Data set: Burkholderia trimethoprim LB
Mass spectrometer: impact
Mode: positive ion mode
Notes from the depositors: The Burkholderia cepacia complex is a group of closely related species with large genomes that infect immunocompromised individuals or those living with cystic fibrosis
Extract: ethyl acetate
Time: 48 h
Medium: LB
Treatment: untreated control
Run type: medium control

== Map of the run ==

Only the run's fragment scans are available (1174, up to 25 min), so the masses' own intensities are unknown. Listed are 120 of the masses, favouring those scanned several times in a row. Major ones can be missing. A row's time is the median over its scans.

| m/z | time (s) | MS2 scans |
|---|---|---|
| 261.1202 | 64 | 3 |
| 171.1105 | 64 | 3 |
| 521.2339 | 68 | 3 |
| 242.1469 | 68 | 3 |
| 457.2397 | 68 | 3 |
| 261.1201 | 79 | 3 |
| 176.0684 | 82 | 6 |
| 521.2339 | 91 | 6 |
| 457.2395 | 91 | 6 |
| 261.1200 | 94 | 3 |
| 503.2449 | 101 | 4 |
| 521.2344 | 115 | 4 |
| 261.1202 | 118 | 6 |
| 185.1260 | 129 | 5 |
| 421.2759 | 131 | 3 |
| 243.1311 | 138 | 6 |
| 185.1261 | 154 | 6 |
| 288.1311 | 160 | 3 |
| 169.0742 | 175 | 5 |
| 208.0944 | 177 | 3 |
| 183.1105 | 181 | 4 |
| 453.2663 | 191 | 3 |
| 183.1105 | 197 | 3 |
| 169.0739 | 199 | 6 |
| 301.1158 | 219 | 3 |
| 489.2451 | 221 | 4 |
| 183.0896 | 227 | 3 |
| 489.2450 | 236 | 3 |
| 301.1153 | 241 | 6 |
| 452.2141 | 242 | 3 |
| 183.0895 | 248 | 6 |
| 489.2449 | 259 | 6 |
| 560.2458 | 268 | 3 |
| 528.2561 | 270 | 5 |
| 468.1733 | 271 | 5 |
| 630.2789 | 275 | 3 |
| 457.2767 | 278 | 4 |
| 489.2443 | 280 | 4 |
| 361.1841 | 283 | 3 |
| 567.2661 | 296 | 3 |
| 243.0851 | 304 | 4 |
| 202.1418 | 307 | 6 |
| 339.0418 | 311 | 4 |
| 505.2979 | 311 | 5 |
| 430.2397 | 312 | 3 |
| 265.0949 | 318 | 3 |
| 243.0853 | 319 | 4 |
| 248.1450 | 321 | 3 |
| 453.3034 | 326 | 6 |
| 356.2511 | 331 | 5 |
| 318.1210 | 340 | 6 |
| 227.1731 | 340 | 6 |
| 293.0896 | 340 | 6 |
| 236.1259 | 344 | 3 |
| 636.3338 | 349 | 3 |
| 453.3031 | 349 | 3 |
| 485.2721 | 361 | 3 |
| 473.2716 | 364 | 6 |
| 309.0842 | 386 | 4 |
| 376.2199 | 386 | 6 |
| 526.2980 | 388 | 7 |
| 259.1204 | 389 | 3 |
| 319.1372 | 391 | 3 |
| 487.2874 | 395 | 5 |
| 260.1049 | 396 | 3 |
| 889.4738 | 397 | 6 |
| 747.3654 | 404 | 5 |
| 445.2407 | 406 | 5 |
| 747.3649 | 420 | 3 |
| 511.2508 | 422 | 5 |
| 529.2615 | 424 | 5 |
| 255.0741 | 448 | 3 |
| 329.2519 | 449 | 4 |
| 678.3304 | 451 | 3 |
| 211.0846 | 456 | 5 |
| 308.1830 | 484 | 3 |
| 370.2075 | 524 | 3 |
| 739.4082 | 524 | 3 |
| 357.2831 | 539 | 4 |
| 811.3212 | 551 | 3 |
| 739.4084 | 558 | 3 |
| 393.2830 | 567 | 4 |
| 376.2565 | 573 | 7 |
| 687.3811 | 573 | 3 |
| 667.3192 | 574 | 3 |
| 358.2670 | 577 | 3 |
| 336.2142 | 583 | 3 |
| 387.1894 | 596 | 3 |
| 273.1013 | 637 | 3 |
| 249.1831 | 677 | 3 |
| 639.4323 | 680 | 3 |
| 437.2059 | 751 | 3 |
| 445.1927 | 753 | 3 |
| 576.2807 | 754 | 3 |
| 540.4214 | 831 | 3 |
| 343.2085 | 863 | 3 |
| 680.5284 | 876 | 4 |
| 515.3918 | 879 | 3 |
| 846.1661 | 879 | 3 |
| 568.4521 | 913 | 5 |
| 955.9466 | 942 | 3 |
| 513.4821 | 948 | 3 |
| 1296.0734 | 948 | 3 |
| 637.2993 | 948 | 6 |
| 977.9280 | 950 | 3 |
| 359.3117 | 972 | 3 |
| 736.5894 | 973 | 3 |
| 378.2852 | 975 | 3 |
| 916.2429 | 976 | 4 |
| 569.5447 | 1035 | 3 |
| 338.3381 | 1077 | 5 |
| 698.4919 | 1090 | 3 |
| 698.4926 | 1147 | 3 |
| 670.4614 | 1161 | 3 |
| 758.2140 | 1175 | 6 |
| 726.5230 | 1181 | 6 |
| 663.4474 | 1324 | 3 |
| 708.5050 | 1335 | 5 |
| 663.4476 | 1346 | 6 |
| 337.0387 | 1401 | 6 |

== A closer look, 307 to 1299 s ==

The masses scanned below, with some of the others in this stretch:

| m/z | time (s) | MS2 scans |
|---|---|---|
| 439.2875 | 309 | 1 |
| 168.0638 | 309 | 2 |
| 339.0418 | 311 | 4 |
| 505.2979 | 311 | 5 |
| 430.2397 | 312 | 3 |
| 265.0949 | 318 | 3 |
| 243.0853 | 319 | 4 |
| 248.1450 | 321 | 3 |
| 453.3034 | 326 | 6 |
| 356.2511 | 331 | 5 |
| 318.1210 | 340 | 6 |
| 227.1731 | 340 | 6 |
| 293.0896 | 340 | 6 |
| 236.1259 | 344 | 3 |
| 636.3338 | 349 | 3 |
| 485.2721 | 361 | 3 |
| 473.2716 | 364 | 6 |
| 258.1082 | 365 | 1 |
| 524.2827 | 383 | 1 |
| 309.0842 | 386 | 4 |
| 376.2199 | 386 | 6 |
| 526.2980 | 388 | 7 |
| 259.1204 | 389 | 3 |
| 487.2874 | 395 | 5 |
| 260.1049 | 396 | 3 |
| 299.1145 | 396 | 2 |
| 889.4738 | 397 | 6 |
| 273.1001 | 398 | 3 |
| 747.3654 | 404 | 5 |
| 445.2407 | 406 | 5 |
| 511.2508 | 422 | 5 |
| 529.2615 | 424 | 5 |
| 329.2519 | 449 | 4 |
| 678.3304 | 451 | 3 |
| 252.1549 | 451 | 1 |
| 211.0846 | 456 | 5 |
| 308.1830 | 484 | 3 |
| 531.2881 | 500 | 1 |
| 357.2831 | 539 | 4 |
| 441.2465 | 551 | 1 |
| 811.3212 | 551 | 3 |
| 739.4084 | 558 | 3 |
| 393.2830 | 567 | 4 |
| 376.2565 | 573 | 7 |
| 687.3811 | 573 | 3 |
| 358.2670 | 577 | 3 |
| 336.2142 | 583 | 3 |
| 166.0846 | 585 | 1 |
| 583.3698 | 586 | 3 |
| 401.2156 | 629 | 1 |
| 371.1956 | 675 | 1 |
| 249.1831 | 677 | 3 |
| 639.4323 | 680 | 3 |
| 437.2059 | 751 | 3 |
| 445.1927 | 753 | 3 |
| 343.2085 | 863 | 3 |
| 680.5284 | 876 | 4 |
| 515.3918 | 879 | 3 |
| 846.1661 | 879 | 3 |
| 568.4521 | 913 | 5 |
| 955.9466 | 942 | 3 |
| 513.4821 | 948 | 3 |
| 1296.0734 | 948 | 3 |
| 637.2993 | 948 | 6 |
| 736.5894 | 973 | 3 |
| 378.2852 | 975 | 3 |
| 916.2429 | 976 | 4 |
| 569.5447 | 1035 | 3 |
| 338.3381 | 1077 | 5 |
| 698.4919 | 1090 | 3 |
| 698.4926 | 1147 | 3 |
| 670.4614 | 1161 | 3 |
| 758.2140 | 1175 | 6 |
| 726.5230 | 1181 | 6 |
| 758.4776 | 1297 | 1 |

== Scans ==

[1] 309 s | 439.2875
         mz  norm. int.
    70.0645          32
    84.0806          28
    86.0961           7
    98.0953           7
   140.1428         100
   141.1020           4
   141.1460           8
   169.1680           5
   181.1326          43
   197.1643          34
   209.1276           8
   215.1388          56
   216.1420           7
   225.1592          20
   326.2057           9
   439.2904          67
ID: Ion C22H39N4O5+, likely [M+H]+ of C22H38N4O5; structure open. Estimated probability 0.93. Likely class: Carboxylic acids and derivatives.
Fragment ions:
  70.0645: C4H8N+
  84.0806: C5H10N+
  86.0961: C5H12N+
  98.0953: C6H12N+
  140.1428: C9H18N+
  141.1020: C7H13N2O+
  181.1326: C10H17N2O+
  197.1643: C11H21N2O+
  209.1276: C11H17N2O2+
  215.1388: C10H19N2O3+
  225.1592: C12H21N2O2+
  326.2057: C16H28N3O4+
  439.2904: C22H39N4O5+ precursor

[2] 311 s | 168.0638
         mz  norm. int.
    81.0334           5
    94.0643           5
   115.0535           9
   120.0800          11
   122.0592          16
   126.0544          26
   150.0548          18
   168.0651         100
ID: Ion C8H10NO3+, likely [M+H]+ of C8H9NO3; structure open. Estimated probability 0.97.
Fragment ions:
  81.0334: C5H5O+
  94.0643: C6H8N+
  122.0592: C7H8NO+
  126.0544: C6H8NO2+
  150.0548: C8H8NO2+
  168.0651: C8H10NO3+ precursor
Ranked candidates for C8H9NO3 [M+H]+:
  2-acetyl-3-hydroxy-1-methylpyridin-4-one, CC(=O)c1c(O)c(=O)ccn1C: 0.06
  Pyridoxal, Cc1ncc(CO)c(C=O)c1O: 0.05
  other: 0.89

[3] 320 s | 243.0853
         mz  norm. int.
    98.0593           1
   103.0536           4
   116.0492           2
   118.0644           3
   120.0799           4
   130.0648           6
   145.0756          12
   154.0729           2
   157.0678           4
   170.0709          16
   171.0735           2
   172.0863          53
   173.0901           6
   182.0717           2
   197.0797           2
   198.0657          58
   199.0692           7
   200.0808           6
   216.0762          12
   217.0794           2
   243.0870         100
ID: C12H10N4O2, seen as [M+H]+. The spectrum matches lumichrome, Cc1cc2nc3[nH]c(=O)[nH]c(=O)c3nc2cc1C (MSI level 2). Compound class: Organoheterocyclic compounds / Pteridines and derivatives.
Fragment ions:
  103.0536: C8H7+
  118.0644: C8H8N+
  130.0648: C9H8N+
  145.0756: C9H9N2+
  170.0709: C10H8N3+
  172.0863: C10H10N3+
  182.0717: C11H8N3+
  198.0657: C11H8N3O+
  200.0808: C11H10N3O+
  216.0762: C11H10N3O2+
  243.0870: C12H11N4O2+ precursor

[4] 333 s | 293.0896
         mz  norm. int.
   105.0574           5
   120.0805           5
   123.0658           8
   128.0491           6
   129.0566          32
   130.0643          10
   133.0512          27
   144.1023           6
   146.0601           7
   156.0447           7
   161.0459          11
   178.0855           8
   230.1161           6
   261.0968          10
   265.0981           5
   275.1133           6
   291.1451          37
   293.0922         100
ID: Composition C17H13N2O3+; not identified further. Estimated probability 1.00.
Fragment ions:
  105.0574: C7H7N+•
  128.0491: C9H6N+
  129.0566: C9H7N+•
  130.0643: C9H8N+
  133.0512: C8H7NO+•
  146.0601: C9H8NO+
  156.0447: C10H6NO+
  161.0459: C9H7NO2+•
  265.0981: C16H13N2O2+
  293.0922: C17H13N2O3+ precursor

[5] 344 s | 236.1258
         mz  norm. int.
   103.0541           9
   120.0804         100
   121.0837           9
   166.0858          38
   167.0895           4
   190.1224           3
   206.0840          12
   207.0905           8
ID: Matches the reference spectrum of Phe-C4:0. Formula C13H17NO3, ion [M+H]+, structure CCCC(=O)NC(Cc1ccccc1)C(=O)O.
Fragment ions:
  103.0541: C8H7+
  120.0804: C8H10N+ phenylalanine immonium
  166.0858: C9H12NO2+
  190.1224: C12H16NO+

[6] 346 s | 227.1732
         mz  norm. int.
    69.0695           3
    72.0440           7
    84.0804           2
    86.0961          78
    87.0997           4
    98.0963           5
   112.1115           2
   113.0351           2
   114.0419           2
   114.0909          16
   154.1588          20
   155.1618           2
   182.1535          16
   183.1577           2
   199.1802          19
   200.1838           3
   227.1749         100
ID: Composition C12H23N2O2+; not identified further. Estimated probability 1.00. Likely class: Carboxylic acids and derivatives.
Fragment ions:
  72.0440: C3H6NO+
  86.0961: C5H12N+
  98.0963: C6H12N+
  114.0909: C6H12NO+
  154.1588: C10H20N+
  182.1535: C11H20NO+
  199.1802: C11H23N2O+
  227.1749: C12H23N2O2+ precursor

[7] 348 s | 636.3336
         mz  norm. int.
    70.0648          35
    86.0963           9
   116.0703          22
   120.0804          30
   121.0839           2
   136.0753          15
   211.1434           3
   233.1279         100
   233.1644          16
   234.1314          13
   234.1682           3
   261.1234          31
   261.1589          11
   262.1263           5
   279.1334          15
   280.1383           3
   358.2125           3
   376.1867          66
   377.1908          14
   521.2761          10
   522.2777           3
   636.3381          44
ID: Ion C34H46N5O7+, likely [M+H]+ of C34H45N5O7; structure open. Estimated probability 0.98.
Fragment ions:
  70.0648: C4H8N+
  86.0963: C5H12N+
  116.0703: C5H10NO2+
  120.0804: C8H10N+
  136.0753: C8H10NO+
  233.1279: C13H17N2O2+
  233.1644: C14H21N2O+
  261.1234: C14H17N2O3+
  261.1589: C15H21N2O2+
  279.1334: C14H19N2O4+
  376.1867: C19H26N3O5+
  521.2761: C29H37N4O5+
  636.3381: C34H46N5O7+ precursor
Ranked candidates for C34H45N5O7 [M+H]+:
  CCC(C)C(NC(=O)C(N)Cc1ccccc1)C(=O)N1CCCC1C(=O)NC(Cc1ccc(O)cc1)C(=O)N1CCCC1C(=O)O (in silico): 0.07
  CC(C)CC(NC(=O)C(N)Cc1ccccc1)C(=O)N1CCCC1C(=O)NC(Cc1ccc(O)cc1)C(=O)N1CCCC1C(=O)O (in silico): 0.03
  other: 0.90

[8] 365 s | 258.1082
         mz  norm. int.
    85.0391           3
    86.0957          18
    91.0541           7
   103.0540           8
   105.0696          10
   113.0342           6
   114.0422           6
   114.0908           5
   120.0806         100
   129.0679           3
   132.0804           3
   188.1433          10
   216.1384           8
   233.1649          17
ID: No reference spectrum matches. No confident formula. By mass alone: 120.0806 C8H10N+, 113.0342 C4H5N2O2+, 105.0696 C8H9+, 103.0540 C8H7+, 91.0541 C7H7+, 86.0957 C5H12N+. Possible markers: 120.0806 (phenylalanine immonium), 86.0957 (leucine or isoleucine immonium).

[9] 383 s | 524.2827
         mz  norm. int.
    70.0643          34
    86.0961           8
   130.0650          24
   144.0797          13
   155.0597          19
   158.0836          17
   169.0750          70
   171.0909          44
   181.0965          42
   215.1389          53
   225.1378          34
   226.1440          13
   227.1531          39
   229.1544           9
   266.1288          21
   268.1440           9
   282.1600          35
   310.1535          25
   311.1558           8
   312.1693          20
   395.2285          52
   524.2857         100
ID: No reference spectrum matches. No confident formula. By mass alone: 171.0909 C11H11N2+, 144.0797 C10H10N+, 130.0650 C9H8N+, 86.0961 C5H12N+, 70.0643 C4H8N+. Possible markers: 130.0650 (indole methylene), 70.0643 (proline immonium).

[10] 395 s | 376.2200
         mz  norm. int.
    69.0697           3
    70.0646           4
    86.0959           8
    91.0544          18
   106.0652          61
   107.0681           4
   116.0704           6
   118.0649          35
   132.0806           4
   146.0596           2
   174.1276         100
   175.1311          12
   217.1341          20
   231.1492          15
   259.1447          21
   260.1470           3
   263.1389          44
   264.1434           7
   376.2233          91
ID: Ion formula probably C20H30N3O4+. Estimated probability 0.88. Likely class: Carboxylic acids and derivatives.
Fragment ions:
  86.0959: C5H12N+
  91.0544: C7H7+
  106.0652: C7H8N+
  116.0704: C5H10NO2+
  118.0649: C8H8N+
  132.0806: C9H10N+
  174.1276: C12H16N+
  217.1341: C13H17N2O+
  231.1492: C14H19N2O+
  259.1447: C15H19N2O2+
  263.1389: C14H19N2O3+
  376.2233: C20H30N3O4+ precursor

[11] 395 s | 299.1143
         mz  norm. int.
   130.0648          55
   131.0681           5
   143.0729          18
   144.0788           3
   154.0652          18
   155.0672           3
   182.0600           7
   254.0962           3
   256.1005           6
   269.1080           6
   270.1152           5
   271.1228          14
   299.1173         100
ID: Ion formula probably C20H15N2O+. Estimated probability 0.75.
Fragment ions:
  130.0648: C9H8N+
  143.0729: C10H9N+•
  154.0652: C11H8N+
  182.0600: C12H8NO+
  254.0962: C19H12N+
  256.1005: C18H12N2+•
  269.1080: C19H13N2+
  271.1228: C19H15N2+
  299.1173: C20H15N2O+ precursor

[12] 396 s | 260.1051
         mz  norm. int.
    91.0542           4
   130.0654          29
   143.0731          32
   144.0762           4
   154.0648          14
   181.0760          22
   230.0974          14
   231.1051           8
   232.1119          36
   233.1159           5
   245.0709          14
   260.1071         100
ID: Ion formula probably C18H14NO+. Estimated probability 0.89.
Fragment ions:
  91.0542: C7H7+
  130.0654: C9H8N+
  143.0731: C10H9N+•
  154.0648: C11H8N+
  231.1051: C17H13N+•
  232.1119: C17H14N+
  260.1071: C18H14NO+ precursor

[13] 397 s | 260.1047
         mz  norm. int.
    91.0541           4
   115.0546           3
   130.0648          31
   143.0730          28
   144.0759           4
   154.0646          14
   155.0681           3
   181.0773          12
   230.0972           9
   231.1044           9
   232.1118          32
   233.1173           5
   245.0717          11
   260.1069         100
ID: Ion formula probably C18H14NO+. Estimated probability 0.89.
Fragment ions:
  91.0541: C7H7+
  115.0546: C9H7+
  130.0648: C9H8N+
  143.0730: C10H9N+•
  154.0646: C11H8N+
  230.0972: C17H12N+
  231.1044: C17H13N+•
  232.1118: C17H14N+
  260.1069: C18H14NO+ precursor

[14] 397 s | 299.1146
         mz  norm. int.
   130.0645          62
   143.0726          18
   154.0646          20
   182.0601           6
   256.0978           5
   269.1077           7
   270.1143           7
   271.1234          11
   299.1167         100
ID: Ion formula probably C20H15N2O+. Estimated probability 0.75.
Fragment ions:
  130.0645: C9H8N+
  143.0726: C10H9N+•
  154.0646: C11H8N+
  182.0601: C12H8NO+
  269.1077: C19H13N2+
  270.1143: C19H14N2+•
  271.1234: C19H15N2+
  299.1167: C20H15N2O+ precursor

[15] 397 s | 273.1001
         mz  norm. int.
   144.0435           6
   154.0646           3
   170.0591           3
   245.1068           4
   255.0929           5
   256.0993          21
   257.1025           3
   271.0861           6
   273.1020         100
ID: Ion C18H13N2O+, likely [M+H]+ of C18H12N2O; structure open. Estimated probability 0.88.
Fragment ions:
  144.0435: C9H6NO+
  154.0646: C11H8N+
  170.0591: C11H8NO+
  245.1068: C17H13N2+
  256.0993: C18H12N2+•
  273.1020: C18H13N2O+ precursor
Ranked candidates for C18H12N2O [M+H]+:
  5,7-dihydroindolo[2,3-b]carbazol-6-ol, Oc1c2[nH]c3ccccc3c2cc2c1[nH]c1ccccc12: 0.34
  3-(quinolin-4-ylmethylidene)-1H-indol-2-one, O=C1Nc2ccccc2C1=Cc1ccnc2ccccc12: 0.08
  other: 0.58

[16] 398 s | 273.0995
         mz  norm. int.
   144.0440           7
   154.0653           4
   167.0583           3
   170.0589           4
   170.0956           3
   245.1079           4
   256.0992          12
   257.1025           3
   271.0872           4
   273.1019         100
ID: Ion formula probably C18H13N2O+. This scan alone may not settle the call. Estimated probability 0.69.
Fragment ions:
  144.0440: C9H6NO+
  154.0653: C11H8N+
  170.0589: C11H8NO+
  245.1079: C17H13N2+
  256.0992: C18H12N2+•
  273.1019: C18H13N2O+ precursor
Ranked candidates for C18H12N2O [M+H]+:
  5,7-dihydroindolo[2,3-b]carbazol-6-ol, Oc1c2[nH]c3ccccc3c2cc2c1[nH]c1ccccc12: 0.13
  Oc1c2ccccc2n2ccc3c4ccccc4[nH]c3c12 (in silico): 0.05
  other: 0.82

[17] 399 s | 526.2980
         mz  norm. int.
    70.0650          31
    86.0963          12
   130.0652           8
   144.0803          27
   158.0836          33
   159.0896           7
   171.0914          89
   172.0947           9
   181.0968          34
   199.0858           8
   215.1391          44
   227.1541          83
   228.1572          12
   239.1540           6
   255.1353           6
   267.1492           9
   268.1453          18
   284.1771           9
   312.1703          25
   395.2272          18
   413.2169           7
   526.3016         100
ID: Ion formula probably C28H40N5O5+. Estimated probability 0.66.
Fragment ions:
  70.0650: C4H8N+
  86.0963: C5H12N+
  130.0652: C9H8N+
  144.0803: C10H10N+
  158.0836: C10H10N2+•
  171.0914: C11H11N2+
  181.0968: C9H13N2O2+
  199.0858: C12H11N2O+
  215.1391: C10H19N2O3+
  227.1541: C15H19N2+
  239.1540: C16H19N2+
  267.1492: C17H19N2O+
  284.1771: C19H24O2+•
  312.1703: C18H22N3O2+
  395.2272: C19H31N4O5+
  413.2169: C22H29N4O4+
  526.3016: C28H40N5O5+ precursor
Ranked candidates for C28H39N5O5 [M+H]+:
  CC(C)CC1NC(C(=O)NCC(=O)N2CCCC2C(=O)NC(C(=O)O)C(C)C)Cc2c[nH]c3cccc1c23 (in silico): 0.11
  other: 0.89

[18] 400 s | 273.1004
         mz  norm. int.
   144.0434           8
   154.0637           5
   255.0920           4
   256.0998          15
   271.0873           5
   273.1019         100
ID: Ion formula probably C18H13N2O+. Estimated probability 0.70.
Fragment ions:
  144.0434: C9H6NO+
  255.0920: C18H11N2+
  256.0998: C18H12N2+•
  273.1019: C18H13N2O+ precursor
Ranked candidates for C18H12N2O [M+H]+:
  5,7-dihydroindolo[2,3-b]carbazol-6-ol, Oc1c2[nH]c3ccccc3c2cc2c1[nH]c1ccccc12: 0.20
  Oc1c2ccccc2n2ccc3c4ccccc4[nH]c3c12 (in silico): 0.07
  other: 0.73

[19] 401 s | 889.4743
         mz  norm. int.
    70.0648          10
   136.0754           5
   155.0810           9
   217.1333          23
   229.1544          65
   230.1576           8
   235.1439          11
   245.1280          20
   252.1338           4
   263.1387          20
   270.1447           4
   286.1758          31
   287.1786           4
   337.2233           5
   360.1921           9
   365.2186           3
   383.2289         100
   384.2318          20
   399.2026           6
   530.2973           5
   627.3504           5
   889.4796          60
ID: Tentatively CCC(C)C(NC(=O)C1CCCN1C(=O)CNC(=O)C1CCCN1C(=O)C(Cc1ccccc1)NC(=O)C1CCCN1C(=O)C(Cc1ccc(O)cc1)NC(=O)C(N)C(C)C)C(=O)O or a related isomer (C46H64N8O10, [M+H]+). Estimated probability 0.51. Likely class: Carboxylic acids and derivatives.
Fragment ions:
  70.0648: C4H8N+
  136.0754: C8H10NO+
  155.0810: C7H11N2O2+
  217.1333: C13H17N2O+
  229.1544: C11H21N2O3+
  235.1439: C13H19N2O2+
  245.1280: C14H17N2O2+
  263.1387: C14H19N2O3+
  889.4796: C46H65N8O10+ precursor
Ranked candidates for C46H64N8O10 [M+H]+:
  CCC(C)C(NC(=O)C1CCCN1C(=O)CNC(=O)C1CCCN1C(=O)C(Cc1ccccc1)NC(=O)C1CCCN1C(=O)C(Cc1ccc(O)cc1)NC(=O)C(N)C(C)C)C(=O)O: 0.38
  other: 0.62

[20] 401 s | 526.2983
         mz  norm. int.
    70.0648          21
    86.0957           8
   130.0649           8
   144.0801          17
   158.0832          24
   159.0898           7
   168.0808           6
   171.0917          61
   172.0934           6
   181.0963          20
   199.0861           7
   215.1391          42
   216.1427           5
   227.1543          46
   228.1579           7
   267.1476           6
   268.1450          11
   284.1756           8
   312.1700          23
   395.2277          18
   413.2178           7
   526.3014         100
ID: Ion formula probably C28H40N5O5+. Estimated probability 0.66.
Fragment ions:
  70.0648: C4H8N+
  86.0957: C5H12N+
  130.0649: C9H8N+
  144.0801: C10H10N+
  158.0832: C10H10N2+•
  168.0808: C12H10N+
  171.0917: C11H11N2+
  181.0963: C9H13N2O2+
  199.0861: C12H11N2O+
  215.1391: C10H19N2O3+
  227.1543: C15H19N2+
  268.1450: C16H18N3O+
  284.1756: C17H22N3O+
  312.1700: C18H22N3O2+
  395.2277: C19H31N4O5+
  413.2178: C22H29N4O4+
  526.3014: C28H40N5O5+ precursor
Ranked candidates for C28H39N5O5 [M+H]+:
  CC(C)CC1NC(C(=O)NCC(=O)N2CCCC2C(=O)NC(C(=O)O)C(C)C)Cc2c[nH]c3cccc1c23 (in silico): 0.11
  other: 0.89

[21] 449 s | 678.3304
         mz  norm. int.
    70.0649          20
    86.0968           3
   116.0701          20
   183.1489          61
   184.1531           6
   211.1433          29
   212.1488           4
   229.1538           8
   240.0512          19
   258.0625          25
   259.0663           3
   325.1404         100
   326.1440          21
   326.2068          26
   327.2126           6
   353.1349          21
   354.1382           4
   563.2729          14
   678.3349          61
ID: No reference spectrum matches. Ranked ion formulas (unconfirmed): C35H49N3NaO9+, score 0.11. By mass alone: 116.0701 C5H10NO2+, 70.0649 C4H8N+. Possible markers: 70.0649 (proline immonium).

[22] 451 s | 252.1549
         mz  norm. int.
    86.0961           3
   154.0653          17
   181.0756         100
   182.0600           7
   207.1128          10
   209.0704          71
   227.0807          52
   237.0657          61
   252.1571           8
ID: Ion formula probably C12H23NNaO3+. This ion alone may not settle the call. Much of the strong signal is not assigned to this ion.

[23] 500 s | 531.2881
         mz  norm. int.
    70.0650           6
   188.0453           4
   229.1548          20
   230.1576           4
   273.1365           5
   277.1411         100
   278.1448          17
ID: Ion formula probably C28H44NaO8+. Estimated probability 0.65.
Fragment ions:
  229.1548: C14H22NaO+
  277.1411: C14H22NaO4+

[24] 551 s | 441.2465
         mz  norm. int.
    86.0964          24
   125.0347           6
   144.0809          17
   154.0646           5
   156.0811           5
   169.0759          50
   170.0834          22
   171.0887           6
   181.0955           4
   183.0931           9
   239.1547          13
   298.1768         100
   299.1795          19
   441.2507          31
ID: Ion C24H33N4O4+, likely [M+H]+ of C24H32N4O4; structure open. Estimated probability 0.86.
Fragment ions:
  86.0964: C5H12N+
  125.0347: C5H5N2O2+
  144.0809: C10H10N+
  154.0646: C11H8N+
  156.0811: C11H10N+
  169.0759: C11H9N2+
  170.0834: C11H10N2+•
  239.1547: C16H19N2+
  298.1768: C14H24N3O4+
  441.2507: C24H33N4O4+ precursor

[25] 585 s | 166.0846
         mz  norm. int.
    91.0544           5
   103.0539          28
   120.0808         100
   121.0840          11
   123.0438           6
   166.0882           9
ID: Likely Phenylalanine, NC(Cc1ccccc1)C(=O)O or a close isomer (C9H11NO2, [M+H]+). Estimated probability 0.74. Likely class: Carboxylic acids and derivatives.
Fragment ions:
  91.0544: C7H7+
  103.0539: C8H7+
  120.0808: C8H10N+
  123.0438: C7H7O2+
Ranked candidates for C9H11NO2 [M+H]+:
  Phenylalanine, NC(Cc1ccccc1)C(=O)O: 0.47
  other: 0.53

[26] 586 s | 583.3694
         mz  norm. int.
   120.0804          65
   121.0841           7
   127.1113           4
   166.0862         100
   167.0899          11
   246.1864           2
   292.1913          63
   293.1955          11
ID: Composition C34H51N2O6+; not identified further. Estimated probability 0.99.
Fragment ions:
  120.0804: C8H10N+
  127.1113: C8H15O+
  166.0862: C9H12NO2+
  292.1913: C17H26NO3+

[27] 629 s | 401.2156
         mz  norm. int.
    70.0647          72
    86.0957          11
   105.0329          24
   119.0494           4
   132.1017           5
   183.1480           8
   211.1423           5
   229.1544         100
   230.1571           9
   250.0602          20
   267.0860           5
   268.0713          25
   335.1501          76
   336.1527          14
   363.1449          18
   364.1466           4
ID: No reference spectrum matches. Ranked ion formulas (unconfirmed): C21H29N4O4+, score 0.23. By mass alone: 86.0957 C5H12N+, 70.0647 C4H8N+. Possible markers: 70.0647 (proline immonium).

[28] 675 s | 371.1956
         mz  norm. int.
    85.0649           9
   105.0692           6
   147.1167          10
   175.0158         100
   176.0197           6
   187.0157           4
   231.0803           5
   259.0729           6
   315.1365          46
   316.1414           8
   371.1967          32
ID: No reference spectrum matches. Ranked ion formulas (unconfirmed): C19H32O5P+, score 0.28. Losses from the precursor: C4H8 to 315.1365. By mass alone: 147.1167 C11H15+, 105.0692 C8H9+, 85.0649 C5H9O+.

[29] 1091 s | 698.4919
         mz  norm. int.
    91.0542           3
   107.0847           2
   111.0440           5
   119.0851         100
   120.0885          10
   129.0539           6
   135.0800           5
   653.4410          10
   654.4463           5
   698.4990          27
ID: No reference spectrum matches. No confident formula. Losses from the precursor: C2H7N to 653.4410. By mass alone: 119.0851 C9H11+.

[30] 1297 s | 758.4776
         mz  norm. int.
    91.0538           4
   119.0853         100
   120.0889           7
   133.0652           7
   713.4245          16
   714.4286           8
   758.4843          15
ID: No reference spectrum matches. No confident formula. Losses from the precursor: C2H7N to 713.4245. By mass alone: 119.0853 C9H11+.

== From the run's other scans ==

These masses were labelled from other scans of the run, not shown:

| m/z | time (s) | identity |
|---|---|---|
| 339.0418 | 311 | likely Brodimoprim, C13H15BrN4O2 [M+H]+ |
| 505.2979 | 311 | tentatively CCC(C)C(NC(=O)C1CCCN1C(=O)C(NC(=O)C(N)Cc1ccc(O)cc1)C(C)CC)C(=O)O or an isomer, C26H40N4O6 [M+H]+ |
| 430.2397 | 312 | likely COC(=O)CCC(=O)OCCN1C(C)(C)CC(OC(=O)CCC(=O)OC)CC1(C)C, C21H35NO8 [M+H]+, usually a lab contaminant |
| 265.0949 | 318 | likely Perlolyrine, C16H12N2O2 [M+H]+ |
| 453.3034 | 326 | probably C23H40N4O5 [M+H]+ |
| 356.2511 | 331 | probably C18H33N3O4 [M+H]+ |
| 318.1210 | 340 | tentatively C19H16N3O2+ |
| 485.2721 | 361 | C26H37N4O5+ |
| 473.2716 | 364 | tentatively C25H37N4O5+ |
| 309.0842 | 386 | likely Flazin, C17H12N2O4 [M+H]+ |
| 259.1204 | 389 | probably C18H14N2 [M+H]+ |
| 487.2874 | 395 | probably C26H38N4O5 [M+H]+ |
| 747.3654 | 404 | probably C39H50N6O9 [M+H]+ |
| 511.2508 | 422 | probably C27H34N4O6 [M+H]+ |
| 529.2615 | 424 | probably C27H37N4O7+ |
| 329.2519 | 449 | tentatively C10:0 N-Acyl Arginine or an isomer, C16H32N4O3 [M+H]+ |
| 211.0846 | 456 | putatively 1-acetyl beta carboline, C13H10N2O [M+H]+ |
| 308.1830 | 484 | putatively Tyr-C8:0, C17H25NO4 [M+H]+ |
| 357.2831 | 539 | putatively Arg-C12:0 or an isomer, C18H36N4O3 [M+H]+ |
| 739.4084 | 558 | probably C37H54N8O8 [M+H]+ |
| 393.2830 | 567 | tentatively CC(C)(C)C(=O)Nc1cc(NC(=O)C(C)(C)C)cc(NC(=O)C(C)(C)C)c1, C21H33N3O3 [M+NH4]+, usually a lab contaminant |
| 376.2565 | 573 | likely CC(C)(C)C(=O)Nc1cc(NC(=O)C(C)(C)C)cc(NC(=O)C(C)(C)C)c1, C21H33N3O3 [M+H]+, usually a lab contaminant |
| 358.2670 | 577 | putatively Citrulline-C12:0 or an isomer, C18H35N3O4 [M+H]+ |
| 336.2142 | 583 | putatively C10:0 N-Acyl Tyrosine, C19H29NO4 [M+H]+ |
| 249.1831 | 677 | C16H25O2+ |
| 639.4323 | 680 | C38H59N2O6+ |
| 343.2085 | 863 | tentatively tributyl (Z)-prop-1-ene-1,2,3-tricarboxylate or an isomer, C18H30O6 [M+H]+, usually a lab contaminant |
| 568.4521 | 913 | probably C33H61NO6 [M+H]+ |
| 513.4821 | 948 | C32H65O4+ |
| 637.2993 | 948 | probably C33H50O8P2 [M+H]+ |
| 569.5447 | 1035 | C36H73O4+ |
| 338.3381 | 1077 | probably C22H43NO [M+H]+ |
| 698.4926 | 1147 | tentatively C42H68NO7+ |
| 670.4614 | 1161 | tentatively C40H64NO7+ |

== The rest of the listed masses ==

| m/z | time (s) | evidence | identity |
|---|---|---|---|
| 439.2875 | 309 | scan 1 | probably C22H38N4O5 [M+H]+ |
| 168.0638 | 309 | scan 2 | probably C8H9NO3 [M+H]+ |
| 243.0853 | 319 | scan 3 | putatively lumichrome, C12H10N4O2 [M+H]+ |
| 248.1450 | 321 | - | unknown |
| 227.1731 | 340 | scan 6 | C12H23N2O2+ |
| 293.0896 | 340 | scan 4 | C17H13N2O3+ |
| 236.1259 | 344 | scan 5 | putatively Phe-C4:0, C13H17NO3 [M+H]+ |
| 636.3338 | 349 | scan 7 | probably C34H45N5O7 [M+H]+ |
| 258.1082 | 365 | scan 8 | unknown |
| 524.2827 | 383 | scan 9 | unknown |
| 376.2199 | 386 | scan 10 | tentatively C20H30N3O4+ |
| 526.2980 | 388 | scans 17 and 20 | tentatively C28H40N5O5+ |
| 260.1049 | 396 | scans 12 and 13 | tentatively C18H14NO+ |
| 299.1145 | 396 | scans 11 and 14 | tentatively C20H15N2O+ |
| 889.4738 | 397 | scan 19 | tentatively CCC(C)C(NC(=O)C1CCCN1C(=O)CNC(=O)C1CCCN1C(=O)C(Cc1ccccc1)NC(=O)C1CCCN1C(=O)C(Cc1ccc(O)cc1)NC(=O)C(N)C(C)C)C(=O)O or an isomer, C46H64N8O10 [M+H]+ |
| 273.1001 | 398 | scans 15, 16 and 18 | probably C18H12N2O [M+H]+ |
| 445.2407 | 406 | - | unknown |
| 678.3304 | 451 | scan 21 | unknown |
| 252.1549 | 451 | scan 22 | tentatively C12H23NNaO3+ (the spectrum may be mixed) |
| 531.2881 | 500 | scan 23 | tentatively C28H44NaO8+ |
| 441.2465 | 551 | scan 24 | probably C24H32N4O4 [M+H]+ |
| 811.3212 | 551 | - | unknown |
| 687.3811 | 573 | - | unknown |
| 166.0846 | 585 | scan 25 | likely Phenylalanine or an isomer, C9H11NO2 [M+H]+ |
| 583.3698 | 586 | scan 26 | C34H51N2O6+ |
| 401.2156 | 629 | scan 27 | unknown |
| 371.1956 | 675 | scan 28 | unknown |
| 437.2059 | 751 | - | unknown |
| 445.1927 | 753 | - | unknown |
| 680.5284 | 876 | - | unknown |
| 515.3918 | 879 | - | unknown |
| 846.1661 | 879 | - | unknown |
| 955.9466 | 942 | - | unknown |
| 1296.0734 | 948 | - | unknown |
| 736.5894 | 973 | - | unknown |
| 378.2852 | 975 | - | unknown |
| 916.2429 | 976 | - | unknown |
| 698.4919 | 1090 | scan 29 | unknown |
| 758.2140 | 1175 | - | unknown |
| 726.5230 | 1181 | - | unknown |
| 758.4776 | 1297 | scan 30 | unknown |